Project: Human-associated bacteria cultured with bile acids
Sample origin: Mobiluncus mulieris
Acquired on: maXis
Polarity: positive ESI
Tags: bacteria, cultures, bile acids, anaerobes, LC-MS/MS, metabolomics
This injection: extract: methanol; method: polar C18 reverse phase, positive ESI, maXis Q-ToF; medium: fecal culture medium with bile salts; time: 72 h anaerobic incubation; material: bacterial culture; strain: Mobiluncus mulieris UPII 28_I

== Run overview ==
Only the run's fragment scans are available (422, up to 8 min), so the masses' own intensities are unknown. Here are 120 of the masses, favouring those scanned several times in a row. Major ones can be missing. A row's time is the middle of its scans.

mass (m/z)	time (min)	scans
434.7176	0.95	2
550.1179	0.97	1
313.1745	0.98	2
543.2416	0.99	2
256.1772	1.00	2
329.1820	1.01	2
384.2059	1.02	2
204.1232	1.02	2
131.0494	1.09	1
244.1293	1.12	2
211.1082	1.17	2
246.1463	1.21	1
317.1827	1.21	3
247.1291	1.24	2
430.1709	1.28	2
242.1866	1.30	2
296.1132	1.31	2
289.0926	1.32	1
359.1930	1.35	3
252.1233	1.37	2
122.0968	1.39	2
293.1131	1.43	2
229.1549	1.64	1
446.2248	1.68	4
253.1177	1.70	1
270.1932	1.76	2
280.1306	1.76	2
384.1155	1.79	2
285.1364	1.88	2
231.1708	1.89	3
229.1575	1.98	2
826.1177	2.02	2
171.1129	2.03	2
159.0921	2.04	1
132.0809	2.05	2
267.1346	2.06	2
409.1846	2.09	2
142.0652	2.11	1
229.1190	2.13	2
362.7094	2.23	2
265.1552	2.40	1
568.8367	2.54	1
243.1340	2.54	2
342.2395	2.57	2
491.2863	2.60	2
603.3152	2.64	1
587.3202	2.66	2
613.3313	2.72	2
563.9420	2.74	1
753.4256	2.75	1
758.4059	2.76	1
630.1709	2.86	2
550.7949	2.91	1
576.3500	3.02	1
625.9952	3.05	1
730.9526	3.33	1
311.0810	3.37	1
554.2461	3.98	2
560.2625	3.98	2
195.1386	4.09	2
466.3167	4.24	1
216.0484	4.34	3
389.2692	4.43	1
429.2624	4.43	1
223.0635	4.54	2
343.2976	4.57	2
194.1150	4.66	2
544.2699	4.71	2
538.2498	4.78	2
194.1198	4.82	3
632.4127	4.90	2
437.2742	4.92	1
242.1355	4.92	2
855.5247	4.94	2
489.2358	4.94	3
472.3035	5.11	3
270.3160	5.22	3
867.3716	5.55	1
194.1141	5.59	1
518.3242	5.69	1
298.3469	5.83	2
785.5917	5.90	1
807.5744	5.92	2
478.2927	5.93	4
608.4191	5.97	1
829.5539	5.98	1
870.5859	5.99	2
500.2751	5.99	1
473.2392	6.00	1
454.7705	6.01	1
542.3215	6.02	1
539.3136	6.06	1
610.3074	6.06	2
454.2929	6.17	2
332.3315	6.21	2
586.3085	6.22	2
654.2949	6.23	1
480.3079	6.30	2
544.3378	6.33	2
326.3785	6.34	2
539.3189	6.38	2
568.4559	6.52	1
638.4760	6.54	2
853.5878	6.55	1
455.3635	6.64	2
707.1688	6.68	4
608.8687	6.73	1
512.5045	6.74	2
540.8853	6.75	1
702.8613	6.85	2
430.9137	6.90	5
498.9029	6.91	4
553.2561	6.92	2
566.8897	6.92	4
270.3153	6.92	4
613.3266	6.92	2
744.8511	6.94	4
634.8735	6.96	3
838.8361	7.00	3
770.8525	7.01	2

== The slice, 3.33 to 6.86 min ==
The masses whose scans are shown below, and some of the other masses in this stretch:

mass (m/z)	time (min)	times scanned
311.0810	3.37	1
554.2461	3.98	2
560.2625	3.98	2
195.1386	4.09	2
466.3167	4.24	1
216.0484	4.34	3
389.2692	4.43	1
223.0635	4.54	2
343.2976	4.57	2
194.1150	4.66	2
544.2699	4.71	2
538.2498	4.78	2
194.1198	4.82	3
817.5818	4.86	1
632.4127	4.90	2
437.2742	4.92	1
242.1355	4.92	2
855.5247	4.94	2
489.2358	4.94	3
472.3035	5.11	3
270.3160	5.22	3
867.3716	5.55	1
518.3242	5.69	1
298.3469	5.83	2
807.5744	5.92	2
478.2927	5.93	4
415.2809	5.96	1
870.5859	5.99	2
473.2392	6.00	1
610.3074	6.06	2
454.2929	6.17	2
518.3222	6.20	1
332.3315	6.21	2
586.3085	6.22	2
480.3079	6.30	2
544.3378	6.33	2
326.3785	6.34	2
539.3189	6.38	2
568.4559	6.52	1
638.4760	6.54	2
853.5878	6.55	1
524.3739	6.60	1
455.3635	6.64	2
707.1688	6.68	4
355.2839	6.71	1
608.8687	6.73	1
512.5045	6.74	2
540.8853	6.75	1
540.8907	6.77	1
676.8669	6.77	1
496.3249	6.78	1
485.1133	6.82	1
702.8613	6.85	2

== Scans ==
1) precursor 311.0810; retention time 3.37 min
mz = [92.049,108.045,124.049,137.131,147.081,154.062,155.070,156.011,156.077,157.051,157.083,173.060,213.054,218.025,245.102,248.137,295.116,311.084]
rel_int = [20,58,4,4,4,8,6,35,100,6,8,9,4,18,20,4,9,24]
C12H14N4O4S, [M+H]+: Sulfadimethoxine or an isomer (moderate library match). COc1cc(NS(=O)(=O)c2ccc(N)cc2)nc(OC)n1 Alternative with the same formula: Sulfadoxine (COc1ncnc(NS(=O)(=O)c2ccc(N)cc2)c1OC).
Peak assignments:
311.084 C12H15N4O4S+ (precursor)
218.025 C9H6N4OS+•
156.077 C6H10N3O2+ (loss of C6H5NO2S)
156.011 C6H6NO2S+ (loss of C6H9N3O2)
155.070 C8H11O3+ (loss of C4H4N4OS)
108.045 C6H6NO+
92.049 C6H6N+

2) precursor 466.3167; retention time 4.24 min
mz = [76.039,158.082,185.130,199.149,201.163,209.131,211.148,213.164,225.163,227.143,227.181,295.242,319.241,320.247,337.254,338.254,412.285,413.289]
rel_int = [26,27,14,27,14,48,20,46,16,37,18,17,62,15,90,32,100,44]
glycocholic acid, C26H43NO6, [M+H]+, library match (level 2). SMILES CC(CCC(=O)NCC(=O)O)C1CCC2C3C(O)CC4CC(O)CCC4(C)C3CC(O)C12C.
Peak assignments:
412.285 C26H38NO3+ (loss of 3 H2O)
337.254 C24H33O+
319.241 C24H31+
227.143 C16H19O+
225.163 C17H21+
213.164 C16H21+
211.148 C16H19+
209.131 C16H17+
201.163 C15H21+
199.149 C15H19+
158.082 C7H12NO3+ from *C(C)CCC(=O)NCC(=O)O
76.039 C2H6NO2+

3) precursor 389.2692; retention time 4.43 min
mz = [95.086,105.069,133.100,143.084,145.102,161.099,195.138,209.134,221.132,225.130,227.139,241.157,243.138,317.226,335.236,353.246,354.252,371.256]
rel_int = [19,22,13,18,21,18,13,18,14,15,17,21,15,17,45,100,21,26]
The ion is C24H37O4+.
Chance of each structure:
3,12-Diketocholanic acid, CC(CCC(=O)O)C1CCC2C3CCC4CC(=O)CCC4(C)C3CC(=O)C12C as [M+H]+, p=22%
7-Ketodeoxycholic acid, CC(CCC(=O)O)C1CCC2C3C(=O)CC4CC(O)CCC4(C)C3CC(O)C12C as [M+H-H2O]+, p=3%
other, p=75%
Peak assignments:
353.246 C24H33O2+ (loss of 2 H2O)
335.236 C24H31O+ (loss of 3 H2O)
317.226 C24H29+
243.138 C16H19O2+ (loss of C8H18O2)
195.138 C12H19O2+ (loss of C12H18O2)
145.102 C11H13+
133.100 C10H13+
105.069 C8H9+
95.086 C7H11+

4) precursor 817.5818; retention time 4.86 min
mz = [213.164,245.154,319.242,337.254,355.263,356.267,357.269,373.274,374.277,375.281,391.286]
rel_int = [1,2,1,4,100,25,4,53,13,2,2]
The ion is C48H81O10+.
Peak assignments:
373.274 C24H37O3+
355.263 C24H35O2+
337.254 C24H33O+

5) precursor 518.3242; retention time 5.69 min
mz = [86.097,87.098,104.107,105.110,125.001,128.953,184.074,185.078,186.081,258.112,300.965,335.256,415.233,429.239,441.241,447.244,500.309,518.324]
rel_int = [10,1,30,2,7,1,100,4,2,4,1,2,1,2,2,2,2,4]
Level 3: LPC 18:3 | C26H48NO7P | [M+H]+. Double-bond position and branching are not determined.
Peak assignments:
518.324 C26H49NO7P+ (precursor)
258.112 C15H16NO3+
184.074 C5H15NO4P+
125.001 C2H6O4P+
104.107 C5H14NO+
86.097 C5H12N+

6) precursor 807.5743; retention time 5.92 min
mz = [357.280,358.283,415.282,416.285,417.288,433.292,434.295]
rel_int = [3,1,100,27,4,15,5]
The ion is C48H80NaO8+. Class: Steroids and steroid derivatives.

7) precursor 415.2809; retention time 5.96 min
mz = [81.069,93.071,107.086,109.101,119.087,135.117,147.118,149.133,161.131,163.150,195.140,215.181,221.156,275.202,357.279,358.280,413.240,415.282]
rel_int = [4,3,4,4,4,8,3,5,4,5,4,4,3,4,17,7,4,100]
The ion is C24H40NaO4+. Possibly formed in the source.
Peak assignments:
415.282 C24H40NaO4+ (precursor)
357.279 C24H37O2+
275.202 C18H27O2+ (loss of C6H13NaO2)
215.181 C16H23+
161.131 C12H17+
149.133 C11H17+
147.118 C11H15+
135.117 C10H15+
109.101 C8H13+
107.086 C8H11+
93.071 C7H9+
81.069 C6H9+

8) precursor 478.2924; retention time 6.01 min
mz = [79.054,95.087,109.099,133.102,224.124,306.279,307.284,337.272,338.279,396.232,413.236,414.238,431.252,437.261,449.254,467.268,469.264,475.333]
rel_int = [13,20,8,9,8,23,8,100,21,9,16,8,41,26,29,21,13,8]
lysophosphatidylethanolamine; LPE 18:2; C23H44NO7P; [M+H]+.
Peak assignments:
396.232 C21H35NO4P+
337.272 C21H37O3+ (loss of C2H8NO4P)
306.279 C20H36NO+ (loss of C3H9O6P)
133.102 C10H13+
79.054 C6H7+

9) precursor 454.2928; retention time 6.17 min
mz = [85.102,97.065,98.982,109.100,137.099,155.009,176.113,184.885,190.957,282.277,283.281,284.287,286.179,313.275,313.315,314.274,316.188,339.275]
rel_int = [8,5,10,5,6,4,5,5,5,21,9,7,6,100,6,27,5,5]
[M+H]+ of LPE 16:0, C21H44NO7P (rule-based lipid annotation).
Peak assignments:
316.188 C12H31NO6P+ (loss of C9H14O)
313.275 C19H37O3+ (loss of C2H8NO4P)
286.179 C11H29NO5P+ (loss of C10H16O2)
109.100 C8H13+
97.065 C6H9O+

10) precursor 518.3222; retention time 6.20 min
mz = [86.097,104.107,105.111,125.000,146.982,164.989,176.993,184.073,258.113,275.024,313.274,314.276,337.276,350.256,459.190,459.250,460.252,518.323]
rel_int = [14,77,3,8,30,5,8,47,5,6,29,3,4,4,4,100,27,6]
Tentative: LPC 16:0 (C24H50NO7P, [M+Na]+).
Peak assignments:
518.323 C24H50NNaO7P+ (precursor)
459.250 C21H41NaO7P+ (loss of C3H9N)
313.274 C19H37O3+
146.982 C2H5NaO4P+
104.107 C5H14NO+
86.097 C5H12N+

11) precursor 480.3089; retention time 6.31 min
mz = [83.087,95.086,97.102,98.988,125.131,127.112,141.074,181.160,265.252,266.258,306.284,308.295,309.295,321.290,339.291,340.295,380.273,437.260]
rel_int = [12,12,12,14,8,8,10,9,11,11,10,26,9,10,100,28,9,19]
[M+H]+ of LPE 18:1, C23H46NO7P (rule-based lipid annotation).
Peak assignments:
339.291 C21H39O3+ (loss of C2H8NO4P)
308.295 C20H38NO+ (loss of C3H9O6P)
265.252 C18H33O+
127.112 C8H15O+
97.102 C7H13+
95.086 C7H11+

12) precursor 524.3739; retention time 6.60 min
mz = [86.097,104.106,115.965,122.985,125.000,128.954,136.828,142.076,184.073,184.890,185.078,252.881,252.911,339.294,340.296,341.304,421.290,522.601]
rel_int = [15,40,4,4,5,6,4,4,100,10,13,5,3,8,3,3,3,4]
Fragments are those of a lysophosphatidylcholine. Mass fits LPC 18:0, C26H54NO7P, as [M+H]+.
Peak assignments:
184.073 C5H15NO4P+
125.000 C2H6O4P+
122.985 C2H4O4P+
104.106 C5H14NO+
86.097 C5H12N+

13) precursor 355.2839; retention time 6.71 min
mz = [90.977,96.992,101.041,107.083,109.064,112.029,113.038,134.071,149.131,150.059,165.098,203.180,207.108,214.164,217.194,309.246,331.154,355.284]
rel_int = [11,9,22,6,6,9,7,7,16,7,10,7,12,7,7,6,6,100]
Ion formula probably C21H39O4+. A better scan would help confirm this.

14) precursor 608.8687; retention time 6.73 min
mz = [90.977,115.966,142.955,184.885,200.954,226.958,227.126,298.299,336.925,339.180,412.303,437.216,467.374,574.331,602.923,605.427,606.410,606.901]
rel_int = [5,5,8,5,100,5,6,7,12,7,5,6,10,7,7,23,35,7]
Reads as inorganic or metal-containing ion. A better scan would help confirm this.

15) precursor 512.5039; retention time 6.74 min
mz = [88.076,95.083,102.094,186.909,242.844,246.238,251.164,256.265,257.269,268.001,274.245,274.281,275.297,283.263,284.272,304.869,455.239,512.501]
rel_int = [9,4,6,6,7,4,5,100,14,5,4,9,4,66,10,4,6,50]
The ion is C32H66NO3+. A better scan would help confirm this.
Peak assignments:
512.501 C32H66NO3+ (precursor)
283.263 C18H35O2+
256.265 C16H34NO+
88.076 C4H10NO+

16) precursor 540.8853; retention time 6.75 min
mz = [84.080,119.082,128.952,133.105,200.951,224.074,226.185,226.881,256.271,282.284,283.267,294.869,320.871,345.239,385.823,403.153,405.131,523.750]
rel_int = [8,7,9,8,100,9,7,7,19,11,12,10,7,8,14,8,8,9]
Fragments with one fitting formula: 84.080 C5H10N+.

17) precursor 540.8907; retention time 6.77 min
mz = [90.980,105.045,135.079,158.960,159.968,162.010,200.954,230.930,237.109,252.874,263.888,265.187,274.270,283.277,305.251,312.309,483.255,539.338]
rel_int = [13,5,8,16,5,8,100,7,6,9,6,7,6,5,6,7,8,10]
Reads as inorganic or metal-containing ion. A better scan would help confirm this.

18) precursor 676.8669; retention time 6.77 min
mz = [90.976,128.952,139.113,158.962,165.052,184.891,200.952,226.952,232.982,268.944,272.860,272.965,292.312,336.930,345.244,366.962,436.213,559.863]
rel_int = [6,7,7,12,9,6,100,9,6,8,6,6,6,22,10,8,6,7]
Reads as inorganic or metal-containing ion. A better scan would help confirm this.

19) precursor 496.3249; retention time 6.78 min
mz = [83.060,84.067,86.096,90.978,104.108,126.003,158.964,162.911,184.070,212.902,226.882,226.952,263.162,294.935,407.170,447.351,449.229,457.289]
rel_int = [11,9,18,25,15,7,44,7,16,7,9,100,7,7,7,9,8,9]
Ion formula probably C27H46NO7+. This spectrum alone may not be enough to confirm it. Much of the strong signal is not assigned to this ion.

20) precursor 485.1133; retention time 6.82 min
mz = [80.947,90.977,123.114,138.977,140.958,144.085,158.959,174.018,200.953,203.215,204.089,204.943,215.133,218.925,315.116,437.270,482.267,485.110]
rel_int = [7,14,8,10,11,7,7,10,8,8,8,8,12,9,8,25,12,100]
Ion formula probably C23H21F3N2NaO3S+. Another ion of the same compound would help confirm this.

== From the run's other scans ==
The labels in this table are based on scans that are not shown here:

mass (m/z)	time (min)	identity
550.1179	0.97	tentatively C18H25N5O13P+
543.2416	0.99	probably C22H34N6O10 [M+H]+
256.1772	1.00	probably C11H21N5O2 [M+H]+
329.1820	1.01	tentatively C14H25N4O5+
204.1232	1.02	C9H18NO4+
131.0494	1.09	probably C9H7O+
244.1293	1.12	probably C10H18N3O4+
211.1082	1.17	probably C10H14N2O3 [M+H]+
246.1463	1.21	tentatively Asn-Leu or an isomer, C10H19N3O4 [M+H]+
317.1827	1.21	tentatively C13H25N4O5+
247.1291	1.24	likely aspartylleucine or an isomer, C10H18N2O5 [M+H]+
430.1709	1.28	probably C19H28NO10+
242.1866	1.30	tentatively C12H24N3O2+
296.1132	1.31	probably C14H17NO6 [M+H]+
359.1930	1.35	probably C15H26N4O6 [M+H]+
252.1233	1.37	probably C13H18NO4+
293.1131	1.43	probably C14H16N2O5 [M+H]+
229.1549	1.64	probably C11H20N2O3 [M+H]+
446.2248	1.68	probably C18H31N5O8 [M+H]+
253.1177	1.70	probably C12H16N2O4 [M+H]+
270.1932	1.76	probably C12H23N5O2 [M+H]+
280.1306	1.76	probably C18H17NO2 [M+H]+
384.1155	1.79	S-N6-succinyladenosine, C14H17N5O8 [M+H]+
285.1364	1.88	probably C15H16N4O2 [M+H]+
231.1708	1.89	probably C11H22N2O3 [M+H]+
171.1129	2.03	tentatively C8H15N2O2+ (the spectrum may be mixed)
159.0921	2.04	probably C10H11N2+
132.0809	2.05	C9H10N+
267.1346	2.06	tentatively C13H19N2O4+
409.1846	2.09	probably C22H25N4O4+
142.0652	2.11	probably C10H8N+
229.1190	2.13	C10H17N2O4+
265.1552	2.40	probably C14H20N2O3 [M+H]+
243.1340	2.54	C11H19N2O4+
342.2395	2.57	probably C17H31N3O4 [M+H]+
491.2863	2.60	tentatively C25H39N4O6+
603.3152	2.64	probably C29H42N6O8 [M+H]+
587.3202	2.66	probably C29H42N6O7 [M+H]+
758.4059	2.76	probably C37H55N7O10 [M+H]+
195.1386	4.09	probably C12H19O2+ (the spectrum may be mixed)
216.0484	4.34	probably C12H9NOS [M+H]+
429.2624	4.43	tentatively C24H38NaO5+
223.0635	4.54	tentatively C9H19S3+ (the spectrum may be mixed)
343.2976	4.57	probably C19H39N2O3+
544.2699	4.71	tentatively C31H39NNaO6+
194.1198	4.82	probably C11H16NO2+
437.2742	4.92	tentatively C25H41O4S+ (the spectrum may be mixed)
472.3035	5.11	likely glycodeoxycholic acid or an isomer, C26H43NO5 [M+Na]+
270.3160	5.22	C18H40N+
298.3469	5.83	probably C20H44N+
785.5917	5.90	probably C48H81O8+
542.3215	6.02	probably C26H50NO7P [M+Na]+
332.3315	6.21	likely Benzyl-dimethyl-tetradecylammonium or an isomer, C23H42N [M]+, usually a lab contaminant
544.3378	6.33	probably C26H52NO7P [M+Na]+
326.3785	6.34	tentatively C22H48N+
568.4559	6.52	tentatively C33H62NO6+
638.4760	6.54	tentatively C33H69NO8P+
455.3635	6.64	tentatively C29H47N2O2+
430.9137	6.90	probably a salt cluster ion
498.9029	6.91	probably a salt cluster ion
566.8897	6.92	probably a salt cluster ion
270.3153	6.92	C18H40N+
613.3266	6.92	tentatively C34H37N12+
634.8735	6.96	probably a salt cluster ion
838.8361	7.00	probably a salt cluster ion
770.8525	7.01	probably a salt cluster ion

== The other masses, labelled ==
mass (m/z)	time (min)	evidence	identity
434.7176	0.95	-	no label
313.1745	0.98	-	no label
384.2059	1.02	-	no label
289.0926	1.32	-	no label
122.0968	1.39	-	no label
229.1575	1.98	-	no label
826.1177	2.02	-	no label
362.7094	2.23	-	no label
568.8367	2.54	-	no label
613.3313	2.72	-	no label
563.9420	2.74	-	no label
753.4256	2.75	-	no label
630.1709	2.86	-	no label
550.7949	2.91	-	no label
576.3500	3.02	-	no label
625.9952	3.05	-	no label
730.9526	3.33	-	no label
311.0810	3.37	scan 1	tentatively Sulfadimethoxine or an isomer, C12H14N4O4S [M+H]+, often an added standard
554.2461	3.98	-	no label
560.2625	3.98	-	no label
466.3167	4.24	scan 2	putatively glycocholic acid, C26H43NO6 [M+H]+
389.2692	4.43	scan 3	C24H37O4+
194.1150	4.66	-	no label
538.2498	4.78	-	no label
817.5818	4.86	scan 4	C48H81O10+
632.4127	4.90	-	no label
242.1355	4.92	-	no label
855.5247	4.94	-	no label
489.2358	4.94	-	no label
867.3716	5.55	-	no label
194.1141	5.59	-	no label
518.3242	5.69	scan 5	LPC 18:3, C26H48NO7P [M+H]+
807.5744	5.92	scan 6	C48H80NaO8+
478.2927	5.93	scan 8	LPE 18:2, C23H44NO7P [M+H]+
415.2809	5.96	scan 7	C24H40NaO4+
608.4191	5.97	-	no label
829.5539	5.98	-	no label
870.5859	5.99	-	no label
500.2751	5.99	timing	probably [M+Na]+ of the molecule that gives 478.2927 (LPE 18:2)
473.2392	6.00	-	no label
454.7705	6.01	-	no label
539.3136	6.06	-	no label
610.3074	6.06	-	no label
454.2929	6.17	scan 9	LPE 16:0, C21H44NO7P [M+H]+
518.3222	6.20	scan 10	tentatively LPC 16:0 or an isomer, C24H50NO7P [M+Na]+
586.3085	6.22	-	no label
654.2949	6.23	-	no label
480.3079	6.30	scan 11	LPE 18:1, C23H46NO7P [M+H]+
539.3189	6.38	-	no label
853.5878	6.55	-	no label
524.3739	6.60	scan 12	LPC 18:0, C26H54NO7P [M+H]+
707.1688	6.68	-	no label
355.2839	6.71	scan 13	tentatively C21H39O4+
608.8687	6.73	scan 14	probably an inorganic or metal-containing ion
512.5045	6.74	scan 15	probably C32H66NO3+
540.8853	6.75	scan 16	no label
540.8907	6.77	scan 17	probably an inorganic or metal-containing ion
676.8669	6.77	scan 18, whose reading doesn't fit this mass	no label
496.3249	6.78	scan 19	tentatively C27H46NO7+ (the spectrum may be mixed)
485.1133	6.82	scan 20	tentatively C23H21F3N2NaO3S+
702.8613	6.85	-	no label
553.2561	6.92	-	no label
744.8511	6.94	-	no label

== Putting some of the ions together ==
- At 5.93 min, 2 masses probably come from one molecule, LPE 18:2 (C23H44NO7P): 478.2927 [M+H]+ and 500.2751 [M+Na]+.